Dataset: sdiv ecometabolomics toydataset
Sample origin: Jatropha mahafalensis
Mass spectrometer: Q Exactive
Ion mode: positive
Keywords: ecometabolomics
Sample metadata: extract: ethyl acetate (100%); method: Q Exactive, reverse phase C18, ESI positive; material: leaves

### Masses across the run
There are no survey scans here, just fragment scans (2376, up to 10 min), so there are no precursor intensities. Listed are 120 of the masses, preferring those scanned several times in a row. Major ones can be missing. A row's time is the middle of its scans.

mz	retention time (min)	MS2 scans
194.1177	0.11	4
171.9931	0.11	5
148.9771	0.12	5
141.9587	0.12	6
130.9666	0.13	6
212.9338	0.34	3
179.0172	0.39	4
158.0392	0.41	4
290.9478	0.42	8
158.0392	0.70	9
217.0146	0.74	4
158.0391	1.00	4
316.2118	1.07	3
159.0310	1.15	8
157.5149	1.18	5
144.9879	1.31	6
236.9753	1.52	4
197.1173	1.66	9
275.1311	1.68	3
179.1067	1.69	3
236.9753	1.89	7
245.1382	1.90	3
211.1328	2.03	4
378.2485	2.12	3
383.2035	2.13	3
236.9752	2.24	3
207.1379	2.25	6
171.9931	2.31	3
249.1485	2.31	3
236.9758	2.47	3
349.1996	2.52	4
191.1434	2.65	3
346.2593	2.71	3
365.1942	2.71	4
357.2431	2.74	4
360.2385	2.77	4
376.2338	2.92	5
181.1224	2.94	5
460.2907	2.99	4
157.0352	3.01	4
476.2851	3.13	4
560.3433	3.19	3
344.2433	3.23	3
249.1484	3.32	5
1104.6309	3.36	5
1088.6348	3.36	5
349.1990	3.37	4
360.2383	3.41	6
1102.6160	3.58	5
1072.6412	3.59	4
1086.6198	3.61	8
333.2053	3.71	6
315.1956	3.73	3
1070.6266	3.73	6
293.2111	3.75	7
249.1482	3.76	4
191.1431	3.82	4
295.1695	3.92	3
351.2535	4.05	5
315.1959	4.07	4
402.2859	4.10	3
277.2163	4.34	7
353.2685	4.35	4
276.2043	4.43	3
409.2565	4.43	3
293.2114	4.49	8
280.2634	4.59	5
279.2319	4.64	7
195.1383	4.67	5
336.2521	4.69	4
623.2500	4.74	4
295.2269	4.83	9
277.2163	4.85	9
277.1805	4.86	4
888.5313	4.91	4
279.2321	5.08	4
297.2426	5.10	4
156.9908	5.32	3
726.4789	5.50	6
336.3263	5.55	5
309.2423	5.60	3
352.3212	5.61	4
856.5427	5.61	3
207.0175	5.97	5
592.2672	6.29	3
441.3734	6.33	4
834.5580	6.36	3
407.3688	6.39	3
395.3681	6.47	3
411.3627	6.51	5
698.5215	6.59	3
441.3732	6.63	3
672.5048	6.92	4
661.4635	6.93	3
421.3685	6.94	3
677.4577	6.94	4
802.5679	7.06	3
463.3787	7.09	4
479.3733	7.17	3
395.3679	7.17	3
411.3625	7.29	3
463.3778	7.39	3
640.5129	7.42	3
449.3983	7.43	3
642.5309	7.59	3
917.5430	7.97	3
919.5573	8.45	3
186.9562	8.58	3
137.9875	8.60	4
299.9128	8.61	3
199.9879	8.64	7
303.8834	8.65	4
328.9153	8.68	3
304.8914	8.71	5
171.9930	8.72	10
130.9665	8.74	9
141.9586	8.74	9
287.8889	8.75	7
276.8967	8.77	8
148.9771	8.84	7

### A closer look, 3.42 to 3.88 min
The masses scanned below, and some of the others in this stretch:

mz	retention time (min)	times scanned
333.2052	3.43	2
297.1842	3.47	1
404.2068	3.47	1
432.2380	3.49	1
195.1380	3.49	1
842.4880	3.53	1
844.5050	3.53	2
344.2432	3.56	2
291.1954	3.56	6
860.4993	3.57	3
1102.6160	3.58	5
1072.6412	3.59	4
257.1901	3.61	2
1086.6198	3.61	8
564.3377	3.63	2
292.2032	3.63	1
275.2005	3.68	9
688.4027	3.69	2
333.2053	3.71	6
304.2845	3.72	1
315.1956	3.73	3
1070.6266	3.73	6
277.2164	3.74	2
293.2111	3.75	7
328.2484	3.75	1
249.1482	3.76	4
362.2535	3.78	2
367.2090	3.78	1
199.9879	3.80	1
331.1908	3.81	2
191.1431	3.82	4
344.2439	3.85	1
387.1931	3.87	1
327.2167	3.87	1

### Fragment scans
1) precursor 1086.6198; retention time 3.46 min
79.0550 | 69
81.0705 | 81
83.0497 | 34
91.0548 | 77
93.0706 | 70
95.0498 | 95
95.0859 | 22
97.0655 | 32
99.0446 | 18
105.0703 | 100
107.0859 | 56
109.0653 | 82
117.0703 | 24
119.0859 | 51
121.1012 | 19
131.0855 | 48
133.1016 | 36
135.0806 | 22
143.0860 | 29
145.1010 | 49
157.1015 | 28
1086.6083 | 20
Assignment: Low-mass fragments fit 157.1015 C12H13+, 145.1010 C11H13+, 143.0860 C11H11+, 131.0855 C10H11+, 119.0859 C9H11+, 117.0703 C9H9+, 109.0653 C7H9O+, 107.0859 C8H11+, 105.0703 C8H9+, 99.0446 C5H7O2+, 97.0655 C6H9O+, 95.0859 C7H11+, 95.0498 C6H7O+, 93.0706 C7H9+, 91.0548 C7H7+, 83.0497 C5H7O+, 81.0705 C6H9+, 79.0550 C6H7+. No confident formula. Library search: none.

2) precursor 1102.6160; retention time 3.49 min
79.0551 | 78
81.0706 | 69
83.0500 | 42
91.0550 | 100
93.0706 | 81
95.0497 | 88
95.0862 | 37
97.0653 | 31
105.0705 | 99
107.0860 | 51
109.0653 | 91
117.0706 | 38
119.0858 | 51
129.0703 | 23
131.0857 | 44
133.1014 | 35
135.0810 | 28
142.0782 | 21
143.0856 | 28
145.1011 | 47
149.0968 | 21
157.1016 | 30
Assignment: Ion C55H92NO21+, likely [M+NH4]+ of C55H88O21; structure open. Estimated probability 0.87.
Peak assignments:
  m/z 79.0551 C6H7+
  m/z 81.0706 C6H9+
  m/z 83.0500 C5H7O+
  m/z 91.0550 C7H7+
  m/z 93.0706 C7H9+
  m/z 95.0497 C6H7O+
  m/z 95.0862 C7H11+
  m/z 97.0653 C6H9O+
  m/z 105.0705 C8H9+
  m/z 107.0860 C8H11+
  m/z 109.0653 C7H9O+
  m/z 117.0706 C9H9+
  m/z 119.0858 C9H11+
  m/z 129.0703 C10H9+
  m/z 131.0857 C10H11+
  m/z 135.0810 C9H11O+
  m/z 142.0782 C11H10+•
  m/z 143.0856 C11H11+
  m/z 145.1011 C11H13+
  m/z 149.0968 C10H13O+
  m/z 157.1016 C12H13+

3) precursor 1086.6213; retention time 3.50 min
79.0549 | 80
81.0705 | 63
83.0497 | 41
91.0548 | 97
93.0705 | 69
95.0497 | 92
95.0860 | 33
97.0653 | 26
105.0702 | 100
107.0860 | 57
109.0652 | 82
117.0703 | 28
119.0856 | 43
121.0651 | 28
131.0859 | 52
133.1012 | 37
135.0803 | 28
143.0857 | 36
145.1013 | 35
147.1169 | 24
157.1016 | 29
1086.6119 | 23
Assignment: Low-mass fragments fit 157.1016 C12H13+, 147.1169 C11H15+, 145.1013 C11H13+, 143.0857 C11H11+, 131.0859 C10H11+, 119.0856 C9H11+, 117.0703 C9H9+, 109.0652 C7H9O+, 107.0860 C8H11+, 105.0702 C8H9+, 97.0653 C6H9O+, 95.0860 C7H11+, 95.0497 C6H7O+, 93.0705 C7H9+, 91.0548 C7H7+, 83.0497 C5H7O+, 81.0705 C6H9+, 79.0549 C6H7+. No confident formula. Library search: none.

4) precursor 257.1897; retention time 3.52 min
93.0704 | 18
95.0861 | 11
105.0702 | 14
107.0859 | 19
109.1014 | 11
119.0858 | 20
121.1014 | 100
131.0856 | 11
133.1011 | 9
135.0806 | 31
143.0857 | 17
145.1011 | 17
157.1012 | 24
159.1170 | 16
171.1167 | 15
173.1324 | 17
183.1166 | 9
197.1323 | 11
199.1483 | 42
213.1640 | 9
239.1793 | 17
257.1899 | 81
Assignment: Composition C18H25O+; not identified further. Estimated probability 1.00. Class: Prenol lipids.
Peak assignments:
  m/z 93.0704 C7H9+ loss of C11H16O
  m/z 95.0861 C7H11+ loss of C11H14O
  m/z 105.0702 C8H9+ loss of C10H16O
  m/z 107.0859 C8H11+ loss of C10H14O
  m/z 109.1014 C8H13+ loss of C10H12O
  m/z 119.0858 C9H11+ loss of C9H14O
  m/z 131.0856 C10H11+ loss of C8H14O
  m/z 135.0806 C9H11O+ loss of C9H14
  m/z 143.0857 C11H11+ loss of C7H14O
  m/z 145.1011 C11H13+ loss of C7H12O
  m/z 157.1012 C12H13+ loss of C6H12O
  m/z 159.1170 C12H15+ loss of C6H10O
  m/z 171.1167 C13H15+ loss of C5H10O
  m/z 173.1324 C13H17+ loss of C5H8O
  m/z 183.1166 C14H15+ loss of C4H10O
  m/z 197.1323 C15H17+ loss of C3H8O
  m/z 199.1483 C15H19+ loss of C3H6O
  m/z 213.1640 C16H21+ loss of C2H4O
  m/z 239.1793 C18H23+ loss of H2O
  m/z 257.1899 precursor

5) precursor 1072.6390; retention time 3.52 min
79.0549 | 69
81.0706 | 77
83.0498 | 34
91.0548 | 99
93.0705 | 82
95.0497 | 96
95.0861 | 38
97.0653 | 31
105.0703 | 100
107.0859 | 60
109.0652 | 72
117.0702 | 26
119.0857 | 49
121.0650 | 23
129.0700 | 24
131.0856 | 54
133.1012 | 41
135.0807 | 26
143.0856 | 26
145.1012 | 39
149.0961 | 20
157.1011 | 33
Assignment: Low-mass fragments fit 157.1011 C12H13+, 145.1012 C11H13+, 143.0856 C11H11+, 131.0856 C10H11+, 129.0700 C10H9+, 119.0857 C9H11+, 117.0702 C9H9+, 109.0652 C7H9O+, 107.0859 C8H11+, 105.0703 C8H9+, 97.0653 C6H9O+, 95.0861 C7H11+, 95.0497 C6H7O+, 93.0705 C7H9+, 91.0548 C7H7+, 83.0498 C5H7O+, 81.0706 C6H9+, 79.0549 C6H7+. No confident formula. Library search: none.

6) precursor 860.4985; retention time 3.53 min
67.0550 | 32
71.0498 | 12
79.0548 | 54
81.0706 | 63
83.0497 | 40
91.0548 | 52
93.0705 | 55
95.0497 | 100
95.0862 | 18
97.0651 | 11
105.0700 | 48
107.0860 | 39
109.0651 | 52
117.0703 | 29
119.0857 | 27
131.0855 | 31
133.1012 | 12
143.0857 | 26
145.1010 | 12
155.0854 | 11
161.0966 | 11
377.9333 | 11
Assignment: Low-mass fragments fit 155.0854 C12H11+, 145.1010 C11H13+, 143.0857 C11H11+, 131.0855 C10H11+, 119.0857 C9H11+, 117.0703 C9H9+, 107.0860 C8H11+, 105.0700 C8H9+, 95.0862 C7H11+, 95.0497 C6H7O+, 93.0705 C7H9+, 91.0548 C7H7+, 83.0497 C5H7O+, 81.0706 C6H9+, 79.0548 C6H7+, 71.0498 C4H7O+, 67.0550 C5H7+. No confident formula. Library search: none.

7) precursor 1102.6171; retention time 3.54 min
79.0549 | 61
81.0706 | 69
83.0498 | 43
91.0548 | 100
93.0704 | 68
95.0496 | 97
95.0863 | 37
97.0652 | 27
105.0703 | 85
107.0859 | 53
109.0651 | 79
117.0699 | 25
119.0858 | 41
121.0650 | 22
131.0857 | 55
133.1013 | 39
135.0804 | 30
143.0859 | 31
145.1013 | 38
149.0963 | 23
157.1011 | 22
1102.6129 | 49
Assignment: Ion C55H92NO21+, likely [M+NH4]+ of C55H88O21; structure open. Estimated probability 0.87.
Peak assignments:
  m/z 79.0549 C6H7+
  m/z 81.0706 C6H9+
  m/z 83.0498 C5H7O+
  m/z 91.0548 C7H7+
  m/z 93.0704 C7H9+
  m/z 95.0496 C6H7O+
  m/z 95.0863 C7H11+
  m/z 97.0652 C6H9O+
  m/z 105.0703 C8H9+
  m/z 107.0859 C8H11+
  m/z 109.0651 C7H9O+
  m/z 117.0699 C9H9+
  m/z 119.0858 C9H11+
  m/z 121.0650 C8H9O+
  m/z 131.0857 C10H11+
  m/z 135.0804 C9H11O+
  m/z 143.0859 C11H11+
  m/z 145.1013 C11H13+
  m/z 149.0963 C10H13O+
  m/z 157.1011 C12H13+
  m/z 1102.6129 precursor

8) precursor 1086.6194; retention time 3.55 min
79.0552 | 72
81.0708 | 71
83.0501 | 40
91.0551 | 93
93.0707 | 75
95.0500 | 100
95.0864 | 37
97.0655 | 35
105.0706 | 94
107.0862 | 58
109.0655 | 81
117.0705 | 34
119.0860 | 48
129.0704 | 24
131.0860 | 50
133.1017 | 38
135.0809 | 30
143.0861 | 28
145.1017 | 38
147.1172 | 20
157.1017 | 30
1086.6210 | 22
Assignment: Low-mass fragments fit 157.1017 C12H13+, 147.1172 C11H15+, 145.1017 C11H13+, 143.0861 C11H11+, 131.0860 C10H11+, 129.0704 C10H9+, 119.0860 C9H11+, 117.0705 C9H9+, 109.0655 C7H9O+, 107.0862 C8H11+, 105.0706 C8H9+, 97.0655 C6H9O+, 95.0864 C7H11+, 95.0500 C6H7O+, 93.0707 C7H9+, 91.0551 C7H7+, 83.0501 C5H7O+, 81.0708 C6H9+, 79.0552 C6H7+. No confident formula. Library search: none.

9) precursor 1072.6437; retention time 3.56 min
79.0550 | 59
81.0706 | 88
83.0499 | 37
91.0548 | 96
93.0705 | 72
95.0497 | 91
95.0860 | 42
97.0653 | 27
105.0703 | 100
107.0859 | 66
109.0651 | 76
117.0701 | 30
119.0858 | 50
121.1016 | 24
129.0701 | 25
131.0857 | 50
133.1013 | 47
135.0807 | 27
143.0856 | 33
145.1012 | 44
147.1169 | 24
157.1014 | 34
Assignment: Low-mass fragments fit 157.1014 C12H13+, 147.1169 C11H15+, 145.1012 C11H13+, 143.0856 C11H11+, 131.0857 C10H11+, 129.0701 C10H9+, 119.0858 C9H11+, 117.0701 C9H9+, 107.0859 C8H11+, 105.0703 C8H9+, 97.0653 C6H9O+, 95.0860 C7H11+, 95.0497 C6H7O+, 93.0705 C7H9+, 91.0548 C7H7+, 83.0499 C5H7O+, 81.0706 C6H9+, 79.0550 C6H7+. No confident formula. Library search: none.

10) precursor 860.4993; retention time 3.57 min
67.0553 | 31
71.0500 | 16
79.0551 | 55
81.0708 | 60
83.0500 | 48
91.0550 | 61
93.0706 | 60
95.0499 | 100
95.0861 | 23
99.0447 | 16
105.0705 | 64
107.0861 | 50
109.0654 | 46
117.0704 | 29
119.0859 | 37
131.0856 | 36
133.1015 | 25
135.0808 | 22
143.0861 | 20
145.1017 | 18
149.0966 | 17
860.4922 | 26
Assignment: Low-mass fragments fit 145.1017 C11H13+, 143.0861 C11H11+, 131.0856 C10H11+, 119.0859 C9H11+, 117.0704 C9H9+, 109.0654 C7H9O+, 107.0861 C8H11+, 105.0705 C8H9+, 99.0447 C5H7O2+, 95.0861 C7H11+, 95.0499 C6H7O+, 93.0706 C7H9+, 91.0550 C7H7+, 83.0500 C5H7O+, 81.0708 C6H9+, 79.0551 C6H7+, 71.0500 C4H7O+, 67.0553 C5H7+. No confident formula. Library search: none.

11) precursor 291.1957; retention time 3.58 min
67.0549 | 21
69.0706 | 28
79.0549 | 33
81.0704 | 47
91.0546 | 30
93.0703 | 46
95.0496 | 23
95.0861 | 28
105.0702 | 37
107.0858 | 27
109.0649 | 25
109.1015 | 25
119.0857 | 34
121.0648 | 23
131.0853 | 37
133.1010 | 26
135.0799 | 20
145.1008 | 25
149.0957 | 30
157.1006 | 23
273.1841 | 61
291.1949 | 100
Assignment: Composition C18H27O3+; not identified further. Estimated probability 1.00.
Peak assignments:
  m/z 67.0549 C5H7+
  m/z 69.0706 C5H9+
  m/z 79.0549 C6H7+
  m/z 81.0704 C6H9+
  m/z 91.0546 C7H7+
  m/z 93.0703 C7H9+ loss of C11H18O3
  m/z 95.0496 C6H7O+ loss of C12H20O2
  m/z 95.0861 C7H11+ loss of C11H16O3
  m/z 105.0702 C8H9+ loss of C10H18O3
  m/z 107.0858 C8H11+ loss of C10H16O3
  m/z 109.0649 C7H9O+ loss of C11H18O2
  m/z 109.1015 C8H13+ loss of C10H14O3
  m/z 119.0857 C9H11+ loss of C9H16O3
  m/z 121.0648 C8H9O+ loss of C10H18O2
  m/z 131.0853 C10H11+ loss of C8H16O3
  m/z 145.1008 C11H13+ loss of C7H14O3
  m/z 149.0957 C10H13O+ loss of C8H14O2
  m/z 291.1949 precursor

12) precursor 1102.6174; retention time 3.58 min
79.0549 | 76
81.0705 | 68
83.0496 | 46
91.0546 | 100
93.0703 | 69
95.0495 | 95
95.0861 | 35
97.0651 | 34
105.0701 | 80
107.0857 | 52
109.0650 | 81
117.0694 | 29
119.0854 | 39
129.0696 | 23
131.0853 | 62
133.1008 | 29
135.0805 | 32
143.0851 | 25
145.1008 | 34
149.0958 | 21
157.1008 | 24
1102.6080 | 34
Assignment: Ion C55H92NO21+, likely [M+NH4]+ of C55H88O21; structure open. Estimated probability 0.87.
Peak assignments:
  m/z 79.0549 C6H7+
  m/z 81.0705 C6H9+
  m/z 83.0496 C5H7O+
  m/z 91.0546 C7H7+
  m/z 93.0703 C7H9+
  m/z 95.0495 C6H7O+
  m/z 95.0861 C7H11+
  m/z 97.0651 C6H9O+
  m/z 105.0701 C8H9+
  m/z 107.0857 C8H11+
  m/z 109.0650 C7H9O+
  m/z 117.0694 C9H9+
  m/z 119.0854 C9H11+
  m/z 129.0696 C10H9+
  m/z 131.0853 C10H11+
  m/z 135.0805 C9H11O+
  m/z 143.0851 C11H11+
  m/z 145.1008 C11H13+
  m/z 149.0958 C10H13O+
  m/z 157.1008 C12H13+
  m/z 1102.6080 precursor

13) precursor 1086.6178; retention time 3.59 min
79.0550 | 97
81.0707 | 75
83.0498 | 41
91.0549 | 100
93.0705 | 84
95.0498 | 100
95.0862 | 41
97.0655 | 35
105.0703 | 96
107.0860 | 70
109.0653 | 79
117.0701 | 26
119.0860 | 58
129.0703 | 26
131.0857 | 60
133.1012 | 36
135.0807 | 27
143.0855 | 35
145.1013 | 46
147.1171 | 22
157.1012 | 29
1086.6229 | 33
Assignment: Low-mass fragments fit 157.1012 C12H13+, 147.1171 C11H15+, 145.1013 C11H13+, 143.0855 C11H11+, 131.0857 C10H11+, 129.0703 C10H9+, 119.0860 C9H11+, 117.0701 C9H9+, 109.0653 C7H9O+, 107.0860 C8H11+, 105.0703 C8H9+, 97.0655 C6H9O+, 95.0862 C7H11+, 95.0498 C6H7O+, 93.0705 C7H9+, 91.0549 C7H7+, 83.0498 C5H7O+, 81.0707 C6H9+, 79.0550 C6H7+. No confident formula. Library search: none.

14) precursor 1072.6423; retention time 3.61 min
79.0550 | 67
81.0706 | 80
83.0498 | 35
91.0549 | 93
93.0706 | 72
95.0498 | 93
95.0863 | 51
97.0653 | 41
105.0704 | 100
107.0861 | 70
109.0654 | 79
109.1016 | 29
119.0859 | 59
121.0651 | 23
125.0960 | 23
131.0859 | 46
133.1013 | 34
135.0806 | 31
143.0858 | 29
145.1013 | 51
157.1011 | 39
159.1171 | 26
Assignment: Low-mass fragments fit 159.1171 C12H15+, 157.1011 C12H13+, 145.1013 C11H13+, 143.0858 C11H11+, 131.0859 C10H11+, 119.0859 C9H11+, 109.1016 C8H13+, 109.0654 C7H9O+, 107.0861 C8H11+, 105.0704 C8H9+, 97.0653 C6H9O+, 95.0863 C7H11+, 95.0498 C6H7O+, 93.0706 C7H9+, 91.0549 C7H7+, 83.0498 C5H7O+, 81.0706 C6H9+, 79.0550 C6H7+. No confident formula. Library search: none.

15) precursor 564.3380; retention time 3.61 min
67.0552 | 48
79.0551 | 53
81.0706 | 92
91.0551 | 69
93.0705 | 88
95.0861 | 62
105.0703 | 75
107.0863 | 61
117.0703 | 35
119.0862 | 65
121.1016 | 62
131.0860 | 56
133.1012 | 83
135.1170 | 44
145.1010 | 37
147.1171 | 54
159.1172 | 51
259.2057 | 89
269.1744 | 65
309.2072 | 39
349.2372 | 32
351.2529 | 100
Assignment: Ion C27H50NO11+, likely [M+NH4]+ of C27H46O11; structure open. Estimated probability 0.81.
Peak assignments:
  m/z 67.0552 C5H7+
  m/z 79.0551 C6H7+
  m/z 81.0706 C6H9+
  m/z 91.0551 C7H7+
  m/z 93.0705 C7H9+
  m/z 95.0861 C7H11+
  m/z 105.0703 C8H9+
  m/z 107.0863 C8H11+
  m/z 117.0703 C9H9+
  m/z 119.0862 C9H11+
  m/z 131.0860 C10H11+
  m/z 135.1170 C10H15+
  m/z 145.1010 C11H13+
  m/z 147.1171 C11H15+
  m/z 159.1172 C12H15+
  m/z 259.2057 C18H27O+
  m/z 269.1744 C15H25O4+
  m/z 309.2072 C18H29O4+
  m/z 351.2529 C21H35O4+

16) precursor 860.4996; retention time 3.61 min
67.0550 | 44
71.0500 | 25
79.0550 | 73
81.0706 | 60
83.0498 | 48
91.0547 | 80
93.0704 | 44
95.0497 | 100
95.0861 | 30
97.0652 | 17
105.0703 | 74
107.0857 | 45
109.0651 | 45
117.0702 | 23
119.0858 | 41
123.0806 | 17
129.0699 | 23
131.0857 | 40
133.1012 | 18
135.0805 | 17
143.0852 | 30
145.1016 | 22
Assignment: Low-mass fragments fit 145.1016 C11H13+, 143.0852 C11H11+, 131.0857 C10H11+, 129.0699 C10H9+, 119.0858 C9H11+, 117.0702 C9H9+, 107.0857 C8H11+, 105.0703 C8H9+, 97.0652 C6H9O+, 95.0861 C7H11+, 95.0497 C6H7O+, 93.0704 C7H9+, 91.0547 C7H7+, 83.0498 C5H7O+, 81.0706 C6H9+, 79.0550 C6H7+, 71.0500 C4H7O+, 67.0550 C5H7+. No confident formula. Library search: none.

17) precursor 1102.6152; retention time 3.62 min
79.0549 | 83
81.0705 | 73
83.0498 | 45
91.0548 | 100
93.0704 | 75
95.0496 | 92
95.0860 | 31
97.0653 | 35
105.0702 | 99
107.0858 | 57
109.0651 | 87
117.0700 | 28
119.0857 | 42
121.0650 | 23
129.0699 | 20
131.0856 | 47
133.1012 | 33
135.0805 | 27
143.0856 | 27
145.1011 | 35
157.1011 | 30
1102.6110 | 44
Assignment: Ion C55H92NO21+, likely [M+NH4]+ of C55H88O21; structure open. Estimated probability 0.87.
Peak assignments:
  m/z 79.0549 C6H7+
  m/z 81.0705 C6H9+
  m/z 83.0498 C5H7O+
  m/z 91.0548 C7H7+
  m/z 93.0704 C7H9+
  m/z 95.0496 C6H7O+
  m/z 95.0860 C7H11+
  m/z 97.0653 C6H9O+
  m/z 105.0702 C8H9+
  m/z 107.0858 C8H11+
  m/z 109.0651 C7H9O+
  m/z 117.0700 C9H9+
  m/z 119.0857 C9H11+
  m/z 121.0650 C8H9O+
  m/z 129.0699 C10H9+
  m/z 131.0856 C10H11+
  m/z 135.0805 C9H11O+
  m/z 143.0856 C11H11+
  m/z 145.1011 C11H13+
  m/z 157.1011 C12H13+
  m/z 1102.6110 precursor

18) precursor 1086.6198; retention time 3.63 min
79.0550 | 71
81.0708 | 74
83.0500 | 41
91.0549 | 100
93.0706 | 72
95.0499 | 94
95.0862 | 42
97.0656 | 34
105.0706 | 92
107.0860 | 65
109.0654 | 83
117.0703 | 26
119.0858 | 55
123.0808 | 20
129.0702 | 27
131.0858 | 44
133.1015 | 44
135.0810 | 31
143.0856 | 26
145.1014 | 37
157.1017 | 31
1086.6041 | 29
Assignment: Low-mass fragments fit 157.1017 C12H13+, 145.1014 C11H13+, 143.0856 C11H11+, 135.0810 C9H11O+, 131.0858 C10H11+, 129.0702 C10H9+, 119.0858 C9H11+, 117.0703 C9H9+, 109.0654 C7H9O+, 107.0860 C8H11+, 105.0706 C8H9+, 97.0656 C6H9O+, 95.0862 C7H11+, 95.0499 C6H7O+, 93.0706 C7H9+, 91.0549 C7H7+, 83.0500 C5H7O+, 81.0708 C6H9+, 79.0550 C6H7+. No confident formula. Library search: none.

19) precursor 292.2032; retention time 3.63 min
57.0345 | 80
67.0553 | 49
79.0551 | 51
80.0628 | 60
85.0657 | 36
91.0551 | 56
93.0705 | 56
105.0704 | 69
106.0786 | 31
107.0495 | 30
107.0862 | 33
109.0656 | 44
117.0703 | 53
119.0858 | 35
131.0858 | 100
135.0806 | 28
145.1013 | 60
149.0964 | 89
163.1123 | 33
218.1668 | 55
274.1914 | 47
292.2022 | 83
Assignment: Ranked ion formulas (unconfirmed): C16H26N3O2+ 0.57. If right, neutral C16H25N3O2, [M+H]+. If C16H26N3O2+: assigned ions: 274.1914 C16H24N3O+, 218.1668 C13H20N3+, 163.1123 C11H15O+, 149.0964 C10H13O+, 145.1013 C11H13+, 135.0806 C9H11O+, 131.0858 C10H11+, 119.0858 C9H11+, 117.0703 C9H9+, 109.0656 C7H9O+, 107.0862 C8H11+, 107.0495 C7H7O+, 105.0704 C8H9+, 93.0705 C7H9+, 91.0551 C7H7+, 85.0657 C5H9O+, 79.0551 C6H7+, 67.0553 C5H7+, 57.0345 C3H5O+. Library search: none.

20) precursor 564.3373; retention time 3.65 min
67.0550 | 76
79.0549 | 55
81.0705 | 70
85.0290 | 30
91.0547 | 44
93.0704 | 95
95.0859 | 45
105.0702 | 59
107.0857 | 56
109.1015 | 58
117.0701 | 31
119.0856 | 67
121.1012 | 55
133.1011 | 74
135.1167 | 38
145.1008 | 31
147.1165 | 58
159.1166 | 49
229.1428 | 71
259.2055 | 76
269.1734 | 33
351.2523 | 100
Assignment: Ion C27H50NO11+, likely [M+NH4]+ of C27H46O11; structure open. Estimated probability 0.81.
Peak assignments:
  m/z 67.0550 C5H7+
  m/z 79.0549 C6H7+
  m/z 81.0705 C6H9+
  m/z 85.0290 C4H5O2+
  m/z 91.0547 C7H7+
  m/z 93.0704 C7H9+
  m/z 95.0859 C7H11+
  m/z 105.0702 C8H9+
  m/z 107.0857 C8H11+
  m/z 109.1015 C8H13+
  m/z 117.0701 C9H9+
  m/z 119.0856 C9H11+
  m/z 135.1167 C10H15+
  m/z 145.1008 C11H13+
  m/z 147.1165 C11H15+
  m/z 159.1166 C12H15+
  m/z 259.2055 C18H27O+

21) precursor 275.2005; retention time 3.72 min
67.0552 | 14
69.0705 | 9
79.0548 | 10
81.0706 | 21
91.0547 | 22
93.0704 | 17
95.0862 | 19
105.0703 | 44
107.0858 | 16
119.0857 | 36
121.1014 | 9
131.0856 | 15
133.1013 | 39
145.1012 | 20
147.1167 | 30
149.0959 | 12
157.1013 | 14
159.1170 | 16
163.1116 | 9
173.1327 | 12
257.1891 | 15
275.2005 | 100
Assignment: Composition C18H27O2+; not identified further. Estimated probability 1.00. Class: Fatty Acyls.
Peak assignments:
  m/z 67.0552 C5H7+
  m/z 69.0705 C5H9+
  m/z 79.0548 C6H7+ loss of C12H20O2
  m/z 81.0706 C6H9+ loss of C12H18O2
  m/z 91.0547 C7H7+ loss of C11H20O2
  m/z 93.0704 C7H9+ loss of C11H18O2
  m/z 95.0862 C7H11+ loss of C11H16O2
  m/z 105.0703 C8H9+ loss of C10H18O2
  m/z 107.0858 C8H11+ loss of C10H16O2
  m/z 119.0857 C9H11+ loss of C9H16O2
  m/z 131.0856 C10H11+ loss of C8H16O2
  m/z 145.1012 C11H13+ loss of C7H14O2
  m/z 147.1167 C11H15+ loss of C7H12O2
  m/z 149.0959 C10H13O+ loss of C8H14O
  m/z 157.1013 C12H13+ loss of C6H14O2
  m/z 159.1170 C12H15+ loss of C6H12O2
  m/z 163.1116 C11H15O+ loss of C7H12O
  m/z 173.1327 C13H17+ loss of C5H10O2
  m/z 275.2005 precursor

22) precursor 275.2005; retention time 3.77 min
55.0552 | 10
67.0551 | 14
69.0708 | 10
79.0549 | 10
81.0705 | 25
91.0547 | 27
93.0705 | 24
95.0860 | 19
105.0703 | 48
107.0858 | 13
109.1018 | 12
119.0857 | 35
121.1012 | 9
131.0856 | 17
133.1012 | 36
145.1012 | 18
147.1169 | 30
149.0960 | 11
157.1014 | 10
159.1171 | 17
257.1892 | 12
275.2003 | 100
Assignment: Composition C18H27O2+; not identified further. Estimated probability 1.00.
Peak assignments:
  m/z 55.0552 C4H7+
  m/z 67.0551 C5H7+
  m/z 69.0708 C5H9+
  m/z 79.0549 C6H7+ loss of C12H20O2
  m/z 81.0705 C6H9+ loss of C12H18O2
  m/z 91.0547 C7H7+ loss of C11H20O2
  m/z 93.0705 C7H9+ loss of C11H18O2
  m/z 95.0860 C7H11+ loss of C11H16O2
  m/z 105.0703 C8H9+ loss of C10H18O2
  m/z 107.0858 C8H11+ loss of C10H16O2
  m/z 109.1018 C8H13+ loss of C10H14O2
  m/z 119.0857 C9H11+ loss of C9H16O2
  m/z 131.0856 C10H11+ loss of C8H16O2
  m/z 145.1012 C11H13+ loss of C7H14O2
  m/z 147.1169 C11H15+ loss of C7H12O2
  m/z 149.0960 C10H13O+ loss of C8H14O
  m/z 157.1014 C12H13+ loss of C6H14O2
  m/z 159.1171 C12H15+ loss of C6H12O2
  m/z 275.2003 precursor

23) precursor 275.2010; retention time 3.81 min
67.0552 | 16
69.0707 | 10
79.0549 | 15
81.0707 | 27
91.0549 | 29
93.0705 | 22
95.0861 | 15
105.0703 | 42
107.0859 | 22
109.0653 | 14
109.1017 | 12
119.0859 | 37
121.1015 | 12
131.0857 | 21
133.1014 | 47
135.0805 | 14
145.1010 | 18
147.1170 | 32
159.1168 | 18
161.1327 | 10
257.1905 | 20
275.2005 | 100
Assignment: Composition C18H27O2+; not identified further. Estimated probability 1.00. Class: Fatty Acyls.
Peak assignments:
  m/z 67.0552 C5H7+
  m/z 69.0707 C5H9+
  m/z 79.0549 C6H7+ loss of C12H20O2
  m/z 81.0707 C6H9+ loss of C12H18O2
  m/z 91.0549 C7H7+ loss of C11H20O2
  m/z 93.0705 C7H9+ loss of C11H18O2
  m/z 95.0861 C7H11+ loss of C11H16O2
  m/z 105.0703 C8H9+ loss of C10H18O2
  m/z 107.0859 C8H11+ loss of C10H16O2
  m/z 109.0653 C7H9O+ loss of C11H18O
  m/z 109.1017 C8H13+ loss of C10H14O2
  m/z 119.0859 C9H11+ loss of C9H16O2
  m/z 131.0857 C10H11+ loss of C8H16O2
  m/z 135.0805 C9H11O+ loss of C9H16O
  m/z 145.1010 C11H13+ loss of C7H14O2
  m/z 147.1170 C11H15+ loss of C7H12O2
  m/z 159.1168 C12H15+ loss of C6H12O2
  m/z 161.1327 C12H17+ loss of C6H10O2
  m/z 257.1905 C18H25O+ loss of H2O
  m/z 275.2005 precursor

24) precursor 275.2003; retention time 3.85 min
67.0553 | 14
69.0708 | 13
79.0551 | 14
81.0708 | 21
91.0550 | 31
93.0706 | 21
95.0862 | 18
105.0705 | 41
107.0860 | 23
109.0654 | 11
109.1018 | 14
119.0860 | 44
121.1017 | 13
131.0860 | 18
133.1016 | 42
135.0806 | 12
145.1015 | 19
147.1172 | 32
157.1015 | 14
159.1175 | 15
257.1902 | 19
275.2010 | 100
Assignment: Composition C18H27O2+; not identified further. Estimated probability 1.00. Class: Fatty Acyls.
Peak assignments:
  m/z 67.0553 C5H7+
  m/z 69.0708 C5H9+
  m/z 79.0551 C6H7+ loss of C12H20O2
  m/z 81.0708 C6H9+ loss of C12H18O2
  m/z 91.0550 C7H7+ loss of C11H20O2
  m/z 93.0706 C7H9+ loss of C11H18O2
  m/z 95.0862 C7H11+ loss of C11H16O2
  m/z 105.0705 C8H9+ loss of C10H18O2
  m/z 107.0860 C8H11+ loss of C10H16O2
  m/z 109.0654 C7H9O+ loss of C11H18O
  m/z 109.1018 C8H13+ loss of C10H14O2
  m/z 119.0860 C9H11+ loss of C9H16O2
  m/z 131.0860 C10H11+ loss of C8H16O2
  m/z 135.0806 C9H11O+ loss of C9H16O
  m/z 145.1015 C11H13+ loss of C7H14O2
  m/z 147.1172 C11H15+ loss of C7H12O2
  m/z 157.1015 C12H13+ loss of C6H14O2
  m/z 159.1175 C12H15+ loss of C6H12O2
  m/z 257.1902 C18H25O+ loss of H2O
  m/z 275.2010 precursor

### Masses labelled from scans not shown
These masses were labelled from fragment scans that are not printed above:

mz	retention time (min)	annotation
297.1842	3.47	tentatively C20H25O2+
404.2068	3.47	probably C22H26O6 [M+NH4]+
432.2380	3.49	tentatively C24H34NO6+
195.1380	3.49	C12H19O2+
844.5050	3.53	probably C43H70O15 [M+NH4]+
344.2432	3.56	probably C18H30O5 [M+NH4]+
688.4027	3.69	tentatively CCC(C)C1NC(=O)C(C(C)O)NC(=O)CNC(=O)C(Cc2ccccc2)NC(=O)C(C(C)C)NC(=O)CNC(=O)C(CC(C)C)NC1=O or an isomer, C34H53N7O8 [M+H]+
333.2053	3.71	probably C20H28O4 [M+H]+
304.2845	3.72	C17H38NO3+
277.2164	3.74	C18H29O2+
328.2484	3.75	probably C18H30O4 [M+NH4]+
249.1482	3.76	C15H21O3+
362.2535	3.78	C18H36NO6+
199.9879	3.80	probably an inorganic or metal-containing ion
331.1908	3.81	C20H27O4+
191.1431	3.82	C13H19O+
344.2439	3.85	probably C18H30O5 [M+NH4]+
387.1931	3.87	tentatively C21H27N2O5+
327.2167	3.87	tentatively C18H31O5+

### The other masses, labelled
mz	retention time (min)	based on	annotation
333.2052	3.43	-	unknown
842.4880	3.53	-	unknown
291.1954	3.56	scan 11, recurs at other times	C18H27O3+ (perhaps background, or a peak's tail)
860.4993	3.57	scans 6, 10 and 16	unknown
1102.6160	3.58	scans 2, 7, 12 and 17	probably C55H88O21 [M+NH4]+
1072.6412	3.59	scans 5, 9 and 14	unknown
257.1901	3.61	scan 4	C18H25O+
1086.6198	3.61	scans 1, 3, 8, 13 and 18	unknown
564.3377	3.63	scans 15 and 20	probably C27H46O11 [M+NH4]+
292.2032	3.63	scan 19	unknown
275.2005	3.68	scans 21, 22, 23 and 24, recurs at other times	C18H27O2+ (perhaps background, or a peak's tail)
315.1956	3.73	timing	probably [M+H-H2O]+ of the molecule that gives 333.2053 (C20H28O4)
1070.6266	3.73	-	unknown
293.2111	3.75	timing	probably [M+H-H2O]+ of the molecule that gives 328.2484 (C18H30O4)
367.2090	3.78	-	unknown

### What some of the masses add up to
- At 3.71 min, 2 masses probably come from one molecule, C20H28O4: 333.2053 [M+H]+ and 315.1956 [M+H-H2O]+.
- At 3.75 min, 2 masses probably come from one molecule, C18H30O4: 328.2484 [M+NH4]+ and 293.2111 [M+H-H2O]+.